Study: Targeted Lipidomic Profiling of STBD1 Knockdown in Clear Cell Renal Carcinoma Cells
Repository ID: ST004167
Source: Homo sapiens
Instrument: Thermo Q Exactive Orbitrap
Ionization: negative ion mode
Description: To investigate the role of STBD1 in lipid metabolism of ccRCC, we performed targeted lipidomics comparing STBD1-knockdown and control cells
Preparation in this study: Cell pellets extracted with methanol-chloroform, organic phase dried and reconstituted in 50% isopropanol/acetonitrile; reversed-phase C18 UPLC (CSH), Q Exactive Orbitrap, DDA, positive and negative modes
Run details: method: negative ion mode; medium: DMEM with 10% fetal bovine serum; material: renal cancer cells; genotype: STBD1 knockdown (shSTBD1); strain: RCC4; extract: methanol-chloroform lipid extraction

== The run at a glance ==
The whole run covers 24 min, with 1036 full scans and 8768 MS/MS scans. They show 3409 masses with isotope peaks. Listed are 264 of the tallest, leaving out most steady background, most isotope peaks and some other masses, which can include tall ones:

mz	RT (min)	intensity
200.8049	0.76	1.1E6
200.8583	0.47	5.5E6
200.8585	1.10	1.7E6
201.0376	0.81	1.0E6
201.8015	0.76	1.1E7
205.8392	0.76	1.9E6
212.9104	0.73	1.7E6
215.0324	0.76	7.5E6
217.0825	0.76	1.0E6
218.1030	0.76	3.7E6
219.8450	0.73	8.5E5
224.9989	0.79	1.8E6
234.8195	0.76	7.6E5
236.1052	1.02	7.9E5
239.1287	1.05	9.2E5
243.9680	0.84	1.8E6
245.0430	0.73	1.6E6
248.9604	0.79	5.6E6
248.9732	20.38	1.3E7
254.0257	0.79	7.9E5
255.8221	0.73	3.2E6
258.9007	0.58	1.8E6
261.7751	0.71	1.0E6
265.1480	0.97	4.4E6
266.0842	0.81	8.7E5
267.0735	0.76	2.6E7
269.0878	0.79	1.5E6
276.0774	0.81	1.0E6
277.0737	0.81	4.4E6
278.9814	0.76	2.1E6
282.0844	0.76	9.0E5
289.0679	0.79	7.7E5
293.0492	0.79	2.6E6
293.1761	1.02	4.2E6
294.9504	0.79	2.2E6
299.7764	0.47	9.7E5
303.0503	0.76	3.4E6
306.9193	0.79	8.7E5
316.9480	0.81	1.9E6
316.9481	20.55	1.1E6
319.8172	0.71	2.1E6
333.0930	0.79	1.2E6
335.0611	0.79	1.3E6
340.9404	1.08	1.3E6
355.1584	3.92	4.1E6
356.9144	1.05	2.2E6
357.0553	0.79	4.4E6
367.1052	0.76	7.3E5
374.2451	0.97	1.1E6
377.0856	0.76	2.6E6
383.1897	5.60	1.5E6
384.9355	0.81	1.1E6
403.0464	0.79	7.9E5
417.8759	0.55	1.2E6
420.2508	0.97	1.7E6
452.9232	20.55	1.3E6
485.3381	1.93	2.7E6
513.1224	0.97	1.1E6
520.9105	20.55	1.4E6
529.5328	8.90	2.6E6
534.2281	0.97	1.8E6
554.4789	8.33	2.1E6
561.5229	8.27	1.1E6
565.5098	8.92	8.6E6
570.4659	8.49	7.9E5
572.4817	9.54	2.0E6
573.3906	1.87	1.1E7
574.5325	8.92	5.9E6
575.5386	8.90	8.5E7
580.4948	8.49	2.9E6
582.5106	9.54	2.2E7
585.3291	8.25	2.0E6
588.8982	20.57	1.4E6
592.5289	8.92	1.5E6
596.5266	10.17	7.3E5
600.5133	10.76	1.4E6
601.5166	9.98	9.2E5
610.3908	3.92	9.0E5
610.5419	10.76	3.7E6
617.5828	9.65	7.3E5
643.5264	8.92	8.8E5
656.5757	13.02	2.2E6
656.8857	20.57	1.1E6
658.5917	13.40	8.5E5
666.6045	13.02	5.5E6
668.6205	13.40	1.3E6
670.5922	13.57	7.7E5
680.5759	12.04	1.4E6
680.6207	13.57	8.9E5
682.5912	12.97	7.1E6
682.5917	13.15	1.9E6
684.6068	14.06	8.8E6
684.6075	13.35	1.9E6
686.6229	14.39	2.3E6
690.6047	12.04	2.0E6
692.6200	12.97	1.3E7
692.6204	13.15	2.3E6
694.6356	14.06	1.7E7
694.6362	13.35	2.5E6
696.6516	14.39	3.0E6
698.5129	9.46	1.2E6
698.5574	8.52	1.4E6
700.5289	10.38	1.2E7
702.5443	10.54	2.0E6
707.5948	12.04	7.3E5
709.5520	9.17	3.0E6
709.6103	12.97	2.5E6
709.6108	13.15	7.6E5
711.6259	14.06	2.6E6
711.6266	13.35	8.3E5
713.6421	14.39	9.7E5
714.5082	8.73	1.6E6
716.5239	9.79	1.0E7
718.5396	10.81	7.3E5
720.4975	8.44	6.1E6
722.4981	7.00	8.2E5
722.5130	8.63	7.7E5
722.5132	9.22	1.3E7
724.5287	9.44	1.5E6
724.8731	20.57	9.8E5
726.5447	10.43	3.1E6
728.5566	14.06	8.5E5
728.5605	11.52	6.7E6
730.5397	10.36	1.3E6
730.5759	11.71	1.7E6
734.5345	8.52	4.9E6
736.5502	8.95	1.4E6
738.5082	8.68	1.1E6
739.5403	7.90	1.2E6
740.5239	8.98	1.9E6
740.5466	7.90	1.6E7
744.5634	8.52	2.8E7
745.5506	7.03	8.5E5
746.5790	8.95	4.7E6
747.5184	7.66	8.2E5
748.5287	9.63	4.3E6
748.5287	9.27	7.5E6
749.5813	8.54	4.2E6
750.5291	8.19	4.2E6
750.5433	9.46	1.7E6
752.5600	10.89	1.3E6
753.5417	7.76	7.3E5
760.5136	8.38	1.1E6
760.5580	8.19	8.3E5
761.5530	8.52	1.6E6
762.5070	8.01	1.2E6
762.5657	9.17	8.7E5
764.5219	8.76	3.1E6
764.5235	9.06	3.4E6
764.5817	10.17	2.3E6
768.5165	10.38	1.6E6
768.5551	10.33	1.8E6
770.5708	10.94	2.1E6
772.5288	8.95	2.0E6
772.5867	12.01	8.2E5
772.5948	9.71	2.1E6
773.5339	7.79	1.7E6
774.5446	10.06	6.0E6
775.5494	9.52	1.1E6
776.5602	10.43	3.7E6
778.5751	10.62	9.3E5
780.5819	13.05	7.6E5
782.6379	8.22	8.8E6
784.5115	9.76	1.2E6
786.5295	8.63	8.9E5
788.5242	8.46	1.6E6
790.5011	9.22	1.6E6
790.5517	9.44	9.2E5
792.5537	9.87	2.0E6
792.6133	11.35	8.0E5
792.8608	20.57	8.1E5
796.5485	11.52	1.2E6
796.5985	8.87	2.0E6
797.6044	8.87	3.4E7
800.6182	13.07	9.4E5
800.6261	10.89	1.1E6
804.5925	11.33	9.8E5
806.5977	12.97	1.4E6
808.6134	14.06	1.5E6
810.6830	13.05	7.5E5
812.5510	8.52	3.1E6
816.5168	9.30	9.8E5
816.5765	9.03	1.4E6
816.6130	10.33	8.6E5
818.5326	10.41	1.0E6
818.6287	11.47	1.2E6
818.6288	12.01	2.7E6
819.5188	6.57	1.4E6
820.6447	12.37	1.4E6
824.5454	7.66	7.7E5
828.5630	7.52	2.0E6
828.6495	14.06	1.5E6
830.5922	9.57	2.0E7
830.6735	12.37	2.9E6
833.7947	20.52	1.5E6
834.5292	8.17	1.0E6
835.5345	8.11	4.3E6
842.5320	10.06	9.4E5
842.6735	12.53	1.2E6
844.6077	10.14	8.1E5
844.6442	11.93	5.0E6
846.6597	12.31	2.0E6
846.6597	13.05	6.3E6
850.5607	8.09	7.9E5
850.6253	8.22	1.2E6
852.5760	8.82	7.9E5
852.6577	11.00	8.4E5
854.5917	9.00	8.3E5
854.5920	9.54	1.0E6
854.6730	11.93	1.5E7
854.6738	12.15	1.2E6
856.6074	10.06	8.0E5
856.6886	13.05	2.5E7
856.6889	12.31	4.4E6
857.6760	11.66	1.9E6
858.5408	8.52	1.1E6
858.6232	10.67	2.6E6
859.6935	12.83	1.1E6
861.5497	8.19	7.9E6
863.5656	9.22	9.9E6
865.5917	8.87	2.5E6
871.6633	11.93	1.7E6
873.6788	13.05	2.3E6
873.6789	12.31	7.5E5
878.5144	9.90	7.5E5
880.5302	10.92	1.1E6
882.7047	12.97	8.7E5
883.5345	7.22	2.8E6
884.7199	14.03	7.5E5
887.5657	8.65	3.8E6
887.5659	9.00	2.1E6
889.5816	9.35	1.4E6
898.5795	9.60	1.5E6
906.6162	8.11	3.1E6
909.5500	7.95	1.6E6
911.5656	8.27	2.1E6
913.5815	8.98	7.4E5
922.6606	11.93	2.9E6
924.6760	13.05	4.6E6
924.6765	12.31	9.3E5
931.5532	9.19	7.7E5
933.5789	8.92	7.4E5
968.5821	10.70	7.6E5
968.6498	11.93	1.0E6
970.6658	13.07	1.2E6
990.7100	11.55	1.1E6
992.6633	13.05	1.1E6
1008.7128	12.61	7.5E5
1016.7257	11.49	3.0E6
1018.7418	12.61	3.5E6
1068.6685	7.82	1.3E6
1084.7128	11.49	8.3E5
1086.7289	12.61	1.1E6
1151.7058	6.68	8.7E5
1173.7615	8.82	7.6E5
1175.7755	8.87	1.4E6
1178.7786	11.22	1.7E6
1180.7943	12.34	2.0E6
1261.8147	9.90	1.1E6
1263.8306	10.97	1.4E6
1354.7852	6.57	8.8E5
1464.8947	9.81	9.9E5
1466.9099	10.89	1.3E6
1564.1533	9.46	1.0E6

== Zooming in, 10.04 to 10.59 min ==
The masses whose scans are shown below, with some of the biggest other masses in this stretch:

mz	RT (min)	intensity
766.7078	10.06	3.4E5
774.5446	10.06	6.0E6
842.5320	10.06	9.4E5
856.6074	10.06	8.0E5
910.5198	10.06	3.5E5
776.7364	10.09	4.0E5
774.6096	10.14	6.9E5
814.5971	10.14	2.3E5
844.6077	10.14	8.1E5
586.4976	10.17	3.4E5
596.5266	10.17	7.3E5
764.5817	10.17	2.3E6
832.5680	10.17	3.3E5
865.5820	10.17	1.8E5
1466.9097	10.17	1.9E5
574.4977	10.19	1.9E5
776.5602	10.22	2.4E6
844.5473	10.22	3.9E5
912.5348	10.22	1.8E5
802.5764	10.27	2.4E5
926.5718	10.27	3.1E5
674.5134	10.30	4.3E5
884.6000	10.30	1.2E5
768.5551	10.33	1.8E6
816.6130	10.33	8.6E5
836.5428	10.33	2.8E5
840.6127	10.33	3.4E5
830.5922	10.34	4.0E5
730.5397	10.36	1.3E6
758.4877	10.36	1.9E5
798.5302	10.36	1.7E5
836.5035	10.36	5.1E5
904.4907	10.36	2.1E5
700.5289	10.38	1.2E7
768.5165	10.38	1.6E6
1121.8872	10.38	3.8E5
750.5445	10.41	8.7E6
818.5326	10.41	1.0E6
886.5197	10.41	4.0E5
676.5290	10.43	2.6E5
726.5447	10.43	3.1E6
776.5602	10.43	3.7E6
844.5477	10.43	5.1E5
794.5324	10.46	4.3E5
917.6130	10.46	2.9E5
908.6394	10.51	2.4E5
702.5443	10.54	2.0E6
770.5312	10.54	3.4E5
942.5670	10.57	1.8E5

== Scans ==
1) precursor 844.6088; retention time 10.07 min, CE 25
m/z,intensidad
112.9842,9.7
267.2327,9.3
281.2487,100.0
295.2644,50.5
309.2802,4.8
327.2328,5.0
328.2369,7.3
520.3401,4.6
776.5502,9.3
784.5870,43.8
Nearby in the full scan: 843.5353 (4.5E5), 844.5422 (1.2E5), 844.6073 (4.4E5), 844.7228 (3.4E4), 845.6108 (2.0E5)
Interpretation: phosphatidylcholine; PC 18:1_19:1; C45H86NO8P; [M+HCOO]-. Double-bond positions are not determined.
Annotated peaks: 784.5870: C44H83NO8P- (C2H4O2 lost); 520.3401: C26H51NO7P-; 327.2328: C22H31O2-; 309.2802: C20H37O2-; 295.2644: C19H35O2-; 281.2487: C18H33O2-; 267.2327: C17H31O2-

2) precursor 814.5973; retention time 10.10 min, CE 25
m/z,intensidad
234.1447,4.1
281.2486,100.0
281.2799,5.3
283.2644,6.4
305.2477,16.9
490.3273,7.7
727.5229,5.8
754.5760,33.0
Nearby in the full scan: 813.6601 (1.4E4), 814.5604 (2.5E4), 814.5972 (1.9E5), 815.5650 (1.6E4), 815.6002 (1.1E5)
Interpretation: Ion C45H85NO9P-, likely [M+HCOO]- of C44H84NO7P; structure open. Likely class: Glycerophospholipids.
Annotated peaks: 754.5760: C43H81NO7P- (C2H4O2 lost); 305.2477: C20H33O2-; 283.2644: C18H35O2-; 281.2486: C18H33O2-

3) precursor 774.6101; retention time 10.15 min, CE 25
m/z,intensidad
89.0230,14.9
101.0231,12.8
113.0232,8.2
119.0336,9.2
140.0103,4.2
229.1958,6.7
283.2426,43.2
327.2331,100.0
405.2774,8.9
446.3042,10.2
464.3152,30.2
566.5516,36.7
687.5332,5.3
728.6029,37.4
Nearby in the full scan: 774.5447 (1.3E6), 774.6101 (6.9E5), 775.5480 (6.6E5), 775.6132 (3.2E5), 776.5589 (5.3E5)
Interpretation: The ion is C43H84NO10-. Likely class: Sphingolipids.
Annotated peaks: 728.6029: C42H82NO8- (CH2O2 lost); 566.5516: C36H72NO3-; 327.2331: C22H31O2-; 283.2426: C21H31-; 229.1958: C17H25-

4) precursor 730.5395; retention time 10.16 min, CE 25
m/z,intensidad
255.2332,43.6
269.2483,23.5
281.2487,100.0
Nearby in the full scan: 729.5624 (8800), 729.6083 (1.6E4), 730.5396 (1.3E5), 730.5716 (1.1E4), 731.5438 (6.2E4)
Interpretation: Ion C40H77NO8P-, likely [M-H]- of C40H78NO8P; structure open. Likely class: Glycerophospholipids.
Annotated peaks: 281.2487: C18H33O2-; 269.2483: C17H33O2-; 255.2332: C16H31O2-

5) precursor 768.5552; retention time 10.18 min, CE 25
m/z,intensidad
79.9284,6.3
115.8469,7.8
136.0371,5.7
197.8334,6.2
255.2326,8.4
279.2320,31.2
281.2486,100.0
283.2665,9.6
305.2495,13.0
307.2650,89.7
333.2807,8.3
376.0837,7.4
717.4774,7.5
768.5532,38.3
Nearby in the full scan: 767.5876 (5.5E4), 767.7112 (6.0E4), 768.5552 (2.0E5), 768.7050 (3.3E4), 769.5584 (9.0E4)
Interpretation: Ion C43H79NO8P-, likely [M-H]- of C43H80NO8P; structure open. Likely class: Glycerophospholipids.
Annotated peaks: 768.5532: precursor; 333.2807: C22H37O2-; 307.2650: C20H35O2-; 281.2486: C18H33O2-; 279.2320: C18H31O2-; 255.2326: C16H31O2-

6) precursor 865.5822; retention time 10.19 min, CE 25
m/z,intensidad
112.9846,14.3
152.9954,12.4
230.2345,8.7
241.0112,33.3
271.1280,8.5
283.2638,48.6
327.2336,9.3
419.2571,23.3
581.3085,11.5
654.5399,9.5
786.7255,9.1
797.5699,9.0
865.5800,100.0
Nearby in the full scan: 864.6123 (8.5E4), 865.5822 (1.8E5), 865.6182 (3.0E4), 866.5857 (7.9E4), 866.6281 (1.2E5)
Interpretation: phosphatidylinositol; PI 18:0_18:0; C45H87O13P; [M-H]-.
Annotated peaks: 865.5800: precursor; 581.3085: C27H50O11P-; 419.2571: C21H40O6P-; 327.2336: C22H31O2-; 283.2638: C18H35O2-; 241.0112: C6H10O8P-; 152.9954: C3H6O5P-

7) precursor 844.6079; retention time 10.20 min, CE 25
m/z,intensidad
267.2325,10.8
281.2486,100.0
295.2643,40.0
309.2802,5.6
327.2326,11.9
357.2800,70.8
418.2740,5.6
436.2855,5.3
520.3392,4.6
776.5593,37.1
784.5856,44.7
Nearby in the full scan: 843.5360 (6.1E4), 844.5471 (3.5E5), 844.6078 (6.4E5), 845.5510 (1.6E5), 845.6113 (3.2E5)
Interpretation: Lipid: PC 18:1_19:1 (C45H86NO8P, [M+HCOO]-).
Annotated peaks: 784.5856: C44H83NO8P- (C2H4O2 lost); 776.5593: C45H79NO7P-; 520.3392: C26H51NO7P-; 436.2855: C28H38NO3-; 418.2740: C28H36NO2-; 357.2800: C24H37O2-; 327.2326: C22H31O2-; 309.2802: C20H37O2-; 295.2643: C19H35O2-; 281.2486: C18H33O2-; 267.2325: C17H31O2-

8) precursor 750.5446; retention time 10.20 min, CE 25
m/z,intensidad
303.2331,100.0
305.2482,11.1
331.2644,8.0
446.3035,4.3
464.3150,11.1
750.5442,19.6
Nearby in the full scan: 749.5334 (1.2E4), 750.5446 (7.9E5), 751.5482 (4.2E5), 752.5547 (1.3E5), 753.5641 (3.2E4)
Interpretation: Ion C43H77NO7P-, likely [M-H]- of C43H78NO7P; structure open.
Annotated peaks: 750.5442: precursor; 464.3150: C23H47NO6P-; 446.3035: C23H45NO5P-; 331.2644: C22H35O2-; 305.2482: C20H33O2-; 303.2331: C20H31O2-

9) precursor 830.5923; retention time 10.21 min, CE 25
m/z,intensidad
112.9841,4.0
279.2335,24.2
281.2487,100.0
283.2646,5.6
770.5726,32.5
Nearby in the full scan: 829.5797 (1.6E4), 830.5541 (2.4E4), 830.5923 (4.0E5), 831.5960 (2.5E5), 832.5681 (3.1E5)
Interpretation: The fragments point to phosphatidylcholine: PC 18:1_18:1, C44H84NO8P, [M+HCOO]-.
Annotated peaks: 283.2646: C18H35O2-; 281.2487: C18H33O2-; 279.2335: C18H31O2-

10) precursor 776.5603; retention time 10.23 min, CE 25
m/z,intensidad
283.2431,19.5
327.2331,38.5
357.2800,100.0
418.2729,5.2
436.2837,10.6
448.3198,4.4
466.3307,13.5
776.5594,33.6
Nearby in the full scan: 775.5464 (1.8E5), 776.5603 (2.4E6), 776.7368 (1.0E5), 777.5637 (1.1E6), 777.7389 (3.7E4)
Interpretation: Ion C45H79NO7P-, likely [M-H]- of C45H80NO7P; structure open. Likely class: Glycerophospholipids.
Annotated peaks: 776.5594: precursor; 466.3307: C23H49NO6P-; 448.3198: C23H47NO5P-; 436.2837: C21H43NO6P-; 418.2729: C21H41NO5P-; 357.2800: C24H37O2-; 327.2331: C22H31O2-; 283.2431: C21H31-

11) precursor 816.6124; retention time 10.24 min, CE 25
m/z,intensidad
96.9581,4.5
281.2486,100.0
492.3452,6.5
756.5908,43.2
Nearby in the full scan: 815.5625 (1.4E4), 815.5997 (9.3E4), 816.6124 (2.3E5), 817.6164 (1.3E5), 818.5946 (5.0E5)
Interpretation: Ion C45H87NO9P-, likely [M+HCOO]- of C44H86NO7P; structure open. Likely class: Glycerophospholipids.
Annotated peaks: 756.5908: C43H83NO7P- (C2H4O2 lost); 492.3452: C25H51NO6P-; 281.2486: C18H33O2-

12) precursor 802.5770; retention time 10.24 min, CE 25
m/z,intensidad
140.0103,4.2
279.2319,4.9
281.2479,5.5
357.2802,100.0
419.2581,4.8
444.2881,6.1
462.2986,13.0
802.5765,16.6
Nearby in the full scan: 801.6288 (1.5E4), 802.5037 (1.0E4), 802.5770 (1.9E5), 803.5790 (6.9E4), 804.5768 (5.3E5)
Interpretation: Ion C47H81NO7P-, likely [M-H]- of C47H82NO7P; structure open. Likely class: Glycerophospholipids.
Annotated peaks: 802.5765: precursor; 462.2986: C23H45NO6P-; 444.2881: C23H43NO5P-; 419.2581: C28H35O3-; 357.2802: C24H37O2-; 281.2479: C18H33O2-; 279.2319: C18H31O2-

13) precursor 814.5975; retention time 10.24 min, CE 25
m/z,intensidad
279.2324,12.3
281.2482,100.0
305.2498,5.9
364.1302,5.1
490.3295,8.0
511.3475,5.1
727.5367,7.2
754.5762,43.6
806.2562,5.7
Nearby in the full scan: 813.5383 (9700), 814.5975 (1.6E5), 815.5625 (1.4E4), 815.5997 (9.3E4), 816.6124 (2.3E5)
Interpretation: Ion C45H85NO9P-, likely [M+HCOO]- of C44H84NO7P; structure open. Likely class: Glycerophospholipids.
Annotated peaks: 754.5762: C43H81NO7P- (C2H4O2 lost); 490.3295: C25H49NO6P-; 281.2482: C18H33O2-; 279.2324: C18H31O2-

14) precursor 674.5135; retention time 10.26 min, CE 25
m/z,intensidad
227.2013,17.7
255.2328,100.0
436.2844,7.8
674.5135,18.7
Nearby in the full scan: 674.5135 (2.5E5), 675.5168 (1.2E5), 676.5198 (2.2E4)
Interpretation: Ion C37H73NO7P-, likely [M-H]- of C37H74NO7P; structure open. Likely class: Glycerophospholipids.
Annotated peaks: 674.5135: precursor; 436.2844: C21H43NO6P-; 255.2328: C16H31O2-; 227.2013: C14H27O2-

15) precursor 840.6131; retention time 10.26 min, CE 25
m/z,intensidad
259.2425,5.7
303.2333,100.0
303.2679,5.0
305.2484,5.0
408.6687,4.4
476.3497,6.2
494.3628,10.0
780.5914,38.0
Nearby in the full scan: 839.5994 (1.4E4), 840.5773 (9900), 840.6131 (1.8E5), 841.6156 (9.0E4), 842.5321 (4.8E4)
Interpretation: The ion is C47H87NO9P-. Likely class: Glycerophospholipids.
Annotated peaks: 780.5914: C45H83NO7P- (C2H4O2 lost); 494.3628: C25H53NO6P-; 476.3497: C25H51NO5P-; 305.2484: C20H33O2-; 303.2333: C20H31O2-; 259.2425: C19H31-

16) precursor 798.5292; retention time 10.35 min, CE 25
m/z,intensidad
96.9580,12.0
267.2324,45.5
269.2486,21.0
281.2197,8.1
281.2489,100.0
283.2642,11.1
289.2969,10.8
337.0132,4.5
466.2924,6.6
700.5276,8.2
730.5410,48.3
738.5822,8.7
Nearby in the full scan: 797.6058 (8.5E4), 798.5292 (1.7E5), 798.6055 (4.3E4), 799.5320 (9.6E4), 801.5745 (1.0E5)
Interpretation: Elutes with scan 4, and the two masses fit one molecule, C40H78NO8P, as [M-H]- there and [M-H+HCOONa]- here. Tentatively the lipid PE 35:1 (C40H78NO8P, [M-H+HCOONa]-). This ion alone may not settle the call.
Annotated peaks: 730.5410: C40H77NO8P- (CHNaO2 lost); 283.2642: C18H35O2-; 281.2489: C18H33O2-; 269.2486: C17H33O2-; 267.2324: C17H31O2-

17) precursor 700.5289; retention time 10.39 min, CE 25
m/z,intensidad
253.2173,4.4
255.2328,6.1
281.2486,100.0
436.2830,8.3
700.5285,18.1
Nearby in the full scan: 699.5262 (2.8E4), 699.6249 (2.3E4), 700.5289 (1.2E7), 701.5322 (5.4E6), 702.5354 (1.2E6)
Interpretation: The ion is C39H75NO7P-. Likely class: Glycerophospholipids.
Annotated peaks: 700.5285: precursor; 436.2830: C21H43NO6P-; 281.2486: C18H33O2-; 255.2328: C16H31O2-; 253.2173: C16H29O2-

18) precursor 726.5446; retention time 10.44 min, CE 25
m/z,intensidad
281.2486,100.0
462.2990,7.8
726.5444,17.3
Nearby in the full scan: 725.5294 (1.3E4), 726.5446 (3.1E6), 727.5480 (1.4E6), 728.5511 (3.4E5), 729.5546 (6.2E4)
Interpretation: [M-H]- of PE O-36:3, C41H78NO7P.
Annotated peaks: 726.5444: precursor; 462.2990: C23H45NO6P-; 281.2486: C18H33O2-

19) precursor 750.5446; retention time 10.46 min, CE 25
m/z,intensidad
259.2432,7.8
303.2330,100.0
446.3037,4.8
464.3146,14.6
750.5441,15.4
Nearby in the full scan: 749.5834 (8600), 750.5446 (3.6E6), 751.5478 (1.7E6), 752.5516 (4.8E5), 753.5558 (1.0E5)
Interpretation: The ion is C43H77NO7P-.
Annotated peaks: 750.5441: precursor; 464.3146: C23H47NO6P-; 446.3037: C23H45NO5P-; 303.2330: C20H31O2-; 259.2432: C19H31-

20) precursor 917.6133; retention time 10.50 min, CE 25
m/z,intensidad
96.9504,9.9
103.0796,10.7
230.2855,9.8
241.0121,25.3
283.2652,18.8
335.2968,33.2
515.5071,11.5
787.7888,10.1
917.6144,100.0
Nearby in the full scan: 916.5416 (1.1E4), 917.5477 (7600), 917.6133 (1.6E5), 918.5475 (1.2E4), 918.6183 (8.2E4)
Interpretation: PI 18:0_22:2, C49H91O13P, [M-H]-; phosphatidylinositol by its class-specific fragments.
Annotated peaks: 917.6144: precursor; 241.0121: C6H10O8P-

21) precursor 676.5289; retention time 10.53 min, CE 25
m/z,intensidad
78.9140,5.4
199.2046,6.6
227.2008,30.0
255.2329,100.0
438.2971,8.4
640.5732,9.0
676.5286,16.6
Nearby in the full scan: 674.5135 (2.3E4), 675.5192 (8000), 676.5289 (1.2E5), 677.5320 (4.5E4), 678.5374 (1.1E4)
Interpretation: Ion C37H75NO7P-, likely [M-H]- of C37H76NO7P; structure open.
Annotated peaks: 676.5286: precursor; 255.2329: C16H31O2-; 227.2008: C14H27O2-

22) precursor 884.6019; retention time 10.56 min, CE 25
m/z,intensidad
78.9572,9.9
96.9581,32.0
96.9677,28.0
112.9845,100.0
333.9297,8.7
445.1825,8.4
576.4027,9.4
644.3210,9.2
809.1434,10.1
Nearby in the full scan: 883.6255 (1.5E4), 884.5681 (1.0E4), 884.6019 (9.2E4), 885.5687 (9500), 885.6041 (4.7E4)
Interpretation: This mass peaks at the same time as that of scan 11, and the two masses fit one molecule, C44H86NO7P, as [M+HCOO]- there and [M+HCOO+HCOONa]- here. Without that clue: Tentative composition C48H87NO11P-. Some main peaks are unassigned, so the spectrum may be mixed.

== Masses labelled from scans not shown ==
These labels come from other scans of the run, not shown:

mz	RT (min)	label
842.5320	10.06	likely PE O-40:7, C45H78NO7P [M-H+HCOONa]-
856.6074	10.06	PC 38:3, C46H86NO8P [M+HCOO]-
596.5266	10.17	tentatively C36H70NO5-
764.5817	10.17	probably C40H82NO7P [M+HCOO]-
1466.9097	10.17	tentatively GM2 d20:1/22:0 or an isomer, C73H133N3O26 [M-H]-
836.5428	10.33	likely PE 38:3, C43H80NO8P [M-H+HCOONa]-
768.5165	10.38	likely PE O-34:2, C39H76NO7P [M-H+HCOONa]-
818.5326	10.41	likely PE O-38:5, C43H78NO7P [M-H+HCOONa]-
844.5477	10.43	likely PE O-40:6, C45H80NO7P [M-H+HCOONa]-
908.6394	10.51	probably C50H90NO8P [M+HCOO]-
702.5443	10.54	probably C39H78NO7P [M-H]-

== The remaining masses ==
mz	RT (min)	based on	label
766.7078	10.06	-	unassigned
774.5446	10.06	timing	probably [M-H]- of the molecule that gives 842.5320 (likely PE O-40:7)
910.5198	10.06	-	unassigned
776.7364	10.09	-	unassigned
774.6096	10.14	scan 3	C43H84NO10-
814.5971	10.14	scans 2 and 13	probably C44H84NO7P [M+HCOO]-
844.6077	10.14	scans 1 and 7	PC 18:1_19:1, C45H86NO8P [M+HCOO]-
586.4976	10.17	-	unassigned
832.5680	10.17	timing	probably [M+HCOO+HCOONa]- of the molecule that gives 764.5817 (C40H82NO7P)
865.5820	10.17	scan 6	PI 18:0_18:0, C45H87O13P [M-H]-
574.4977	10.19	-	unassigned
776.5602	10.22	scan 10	probably C45H80NO7P [M-H]-
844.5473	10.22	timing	probably [M-H+HCOONa]- of the molecule that gives 776.5602 (C45H80NO7P)
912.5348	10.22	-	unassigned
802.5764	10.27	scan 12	probably C47H82NO7P [M-H]-
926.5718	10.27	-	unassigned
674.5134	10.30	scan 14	probably C37H74NO7P [M-H]-
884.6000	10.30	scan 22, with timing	tentatively C48H87NO11P- (the spectrum may be mixed), though it may just be [M+HCOO+HCOONa]- of the molecule that gives 816.6130 (C44H86NO7P)
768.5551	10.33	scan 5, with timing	probably [M-H]- of the molecule that gives 836.5428 (likely PE 38:3)
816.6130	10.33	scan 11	probably C44H86NO7P [M+HCOO]-
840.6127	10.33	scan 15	C47H87NO9P-
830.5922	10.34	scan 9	PC 18:1_18:1, C44H84NO8P [M+HCOO]-
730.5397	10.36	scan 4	probably C40H78NO8P [M-H]-
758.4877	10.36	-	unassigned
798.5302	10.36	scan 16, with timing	probably [M-H+HCOONa]- of the molecule that gives 730.5397 (C40H78NO8P)
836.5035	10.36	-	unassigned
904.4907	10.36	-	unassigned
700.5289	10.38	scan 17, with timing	probably [M-H]- of the molecule that gives 768.5165 (likely PE O-34:2)
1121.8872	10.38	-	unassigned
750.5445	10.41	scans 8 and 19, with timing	probably [M-H]- of the molecule that gives 818.5326 (likely PE O-38:5)
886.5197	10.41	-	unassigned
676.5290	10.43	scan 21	probably C37H76NO7P [M-H]-
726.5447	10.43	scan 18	PE O-36:3, C41H78NO7P [M-H]-
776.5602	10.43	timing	probably [M-H]- of the molecule that gives 844.5477 (likely PE O-40:6)
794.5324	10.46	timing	probably [M-H+HCOONa]- of the molecule that gives 726.5447 (PE O-36:3)
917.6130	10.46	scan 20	PI 18:0_22:2, C49H91O13P [M-H]-
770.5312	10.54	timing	probably [M-H+HCOONa]- of the molecule that gives 702.5443 (C39H78NO7P)
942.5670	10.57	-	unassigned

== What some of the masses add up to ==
- At 10.06 min, 2 masses probably come from one molecule, likely PE O-40:7 (C45H78NO7P): 842.5320 [M-H+HCOONa]- and 774.5446 [M-H]-.
- At 10.17 min, 2 masses probably come from one molecule, C40H82NO7P: 764.5817 [M+HCOO]- and 832.5680 [M+HCOO+HCOONa]-.
- At 10.22 min, 2 masses probably come from one molecule, C45H80NO7P: 776.5602 [M-H]- and 844.5473 [M-H+HCOONa]-.
- At 10.33 min, 2 masses probably come from one molecule, likely PE 38:3 (C43H80NO8P): 836.5428 [M-H+HCOONa]- and 768.5551 [M-H]-.
- At 10.36 min, 2 masses probably come from one molecule, C40H78NO8P: 730.5397 [M-H]- and 798.5302 [M-H+HCOONa]-.
- At 10.38 min, 2 masses probably come from one molecule, likely PE O-34:2 (C39H76NO7P): 768.5165 [M-H+HCOONa]- and 700.5289 [M-H]-.
- At 10.41 min, 2 masses probably come from one molecule, likely PE O-38:5 (C43H78NO7P): 818.5326 [M-H+HCOONa]- and 750.5445 [M-H]-.
- At 10.43 min, 2 masses probably come from one molecule, PE O-36:3 (C41H78NO7P): 726.5447 [M-H]- and 794.5324 [M-H+HCOONa]-.
- At 10.43 min, 2 masses probably come from one molecule, likely PE O-40:6 (C45H80NO7P): 844.5477 [M-H+HCOONa]- and 776.5602 [M-H]-.
- At 10.54 min, 2 masses probably come from one molecule, C39H78NO7P: 702.5443 [M-H]- and 770.5312 [M-H+HCOONa]-.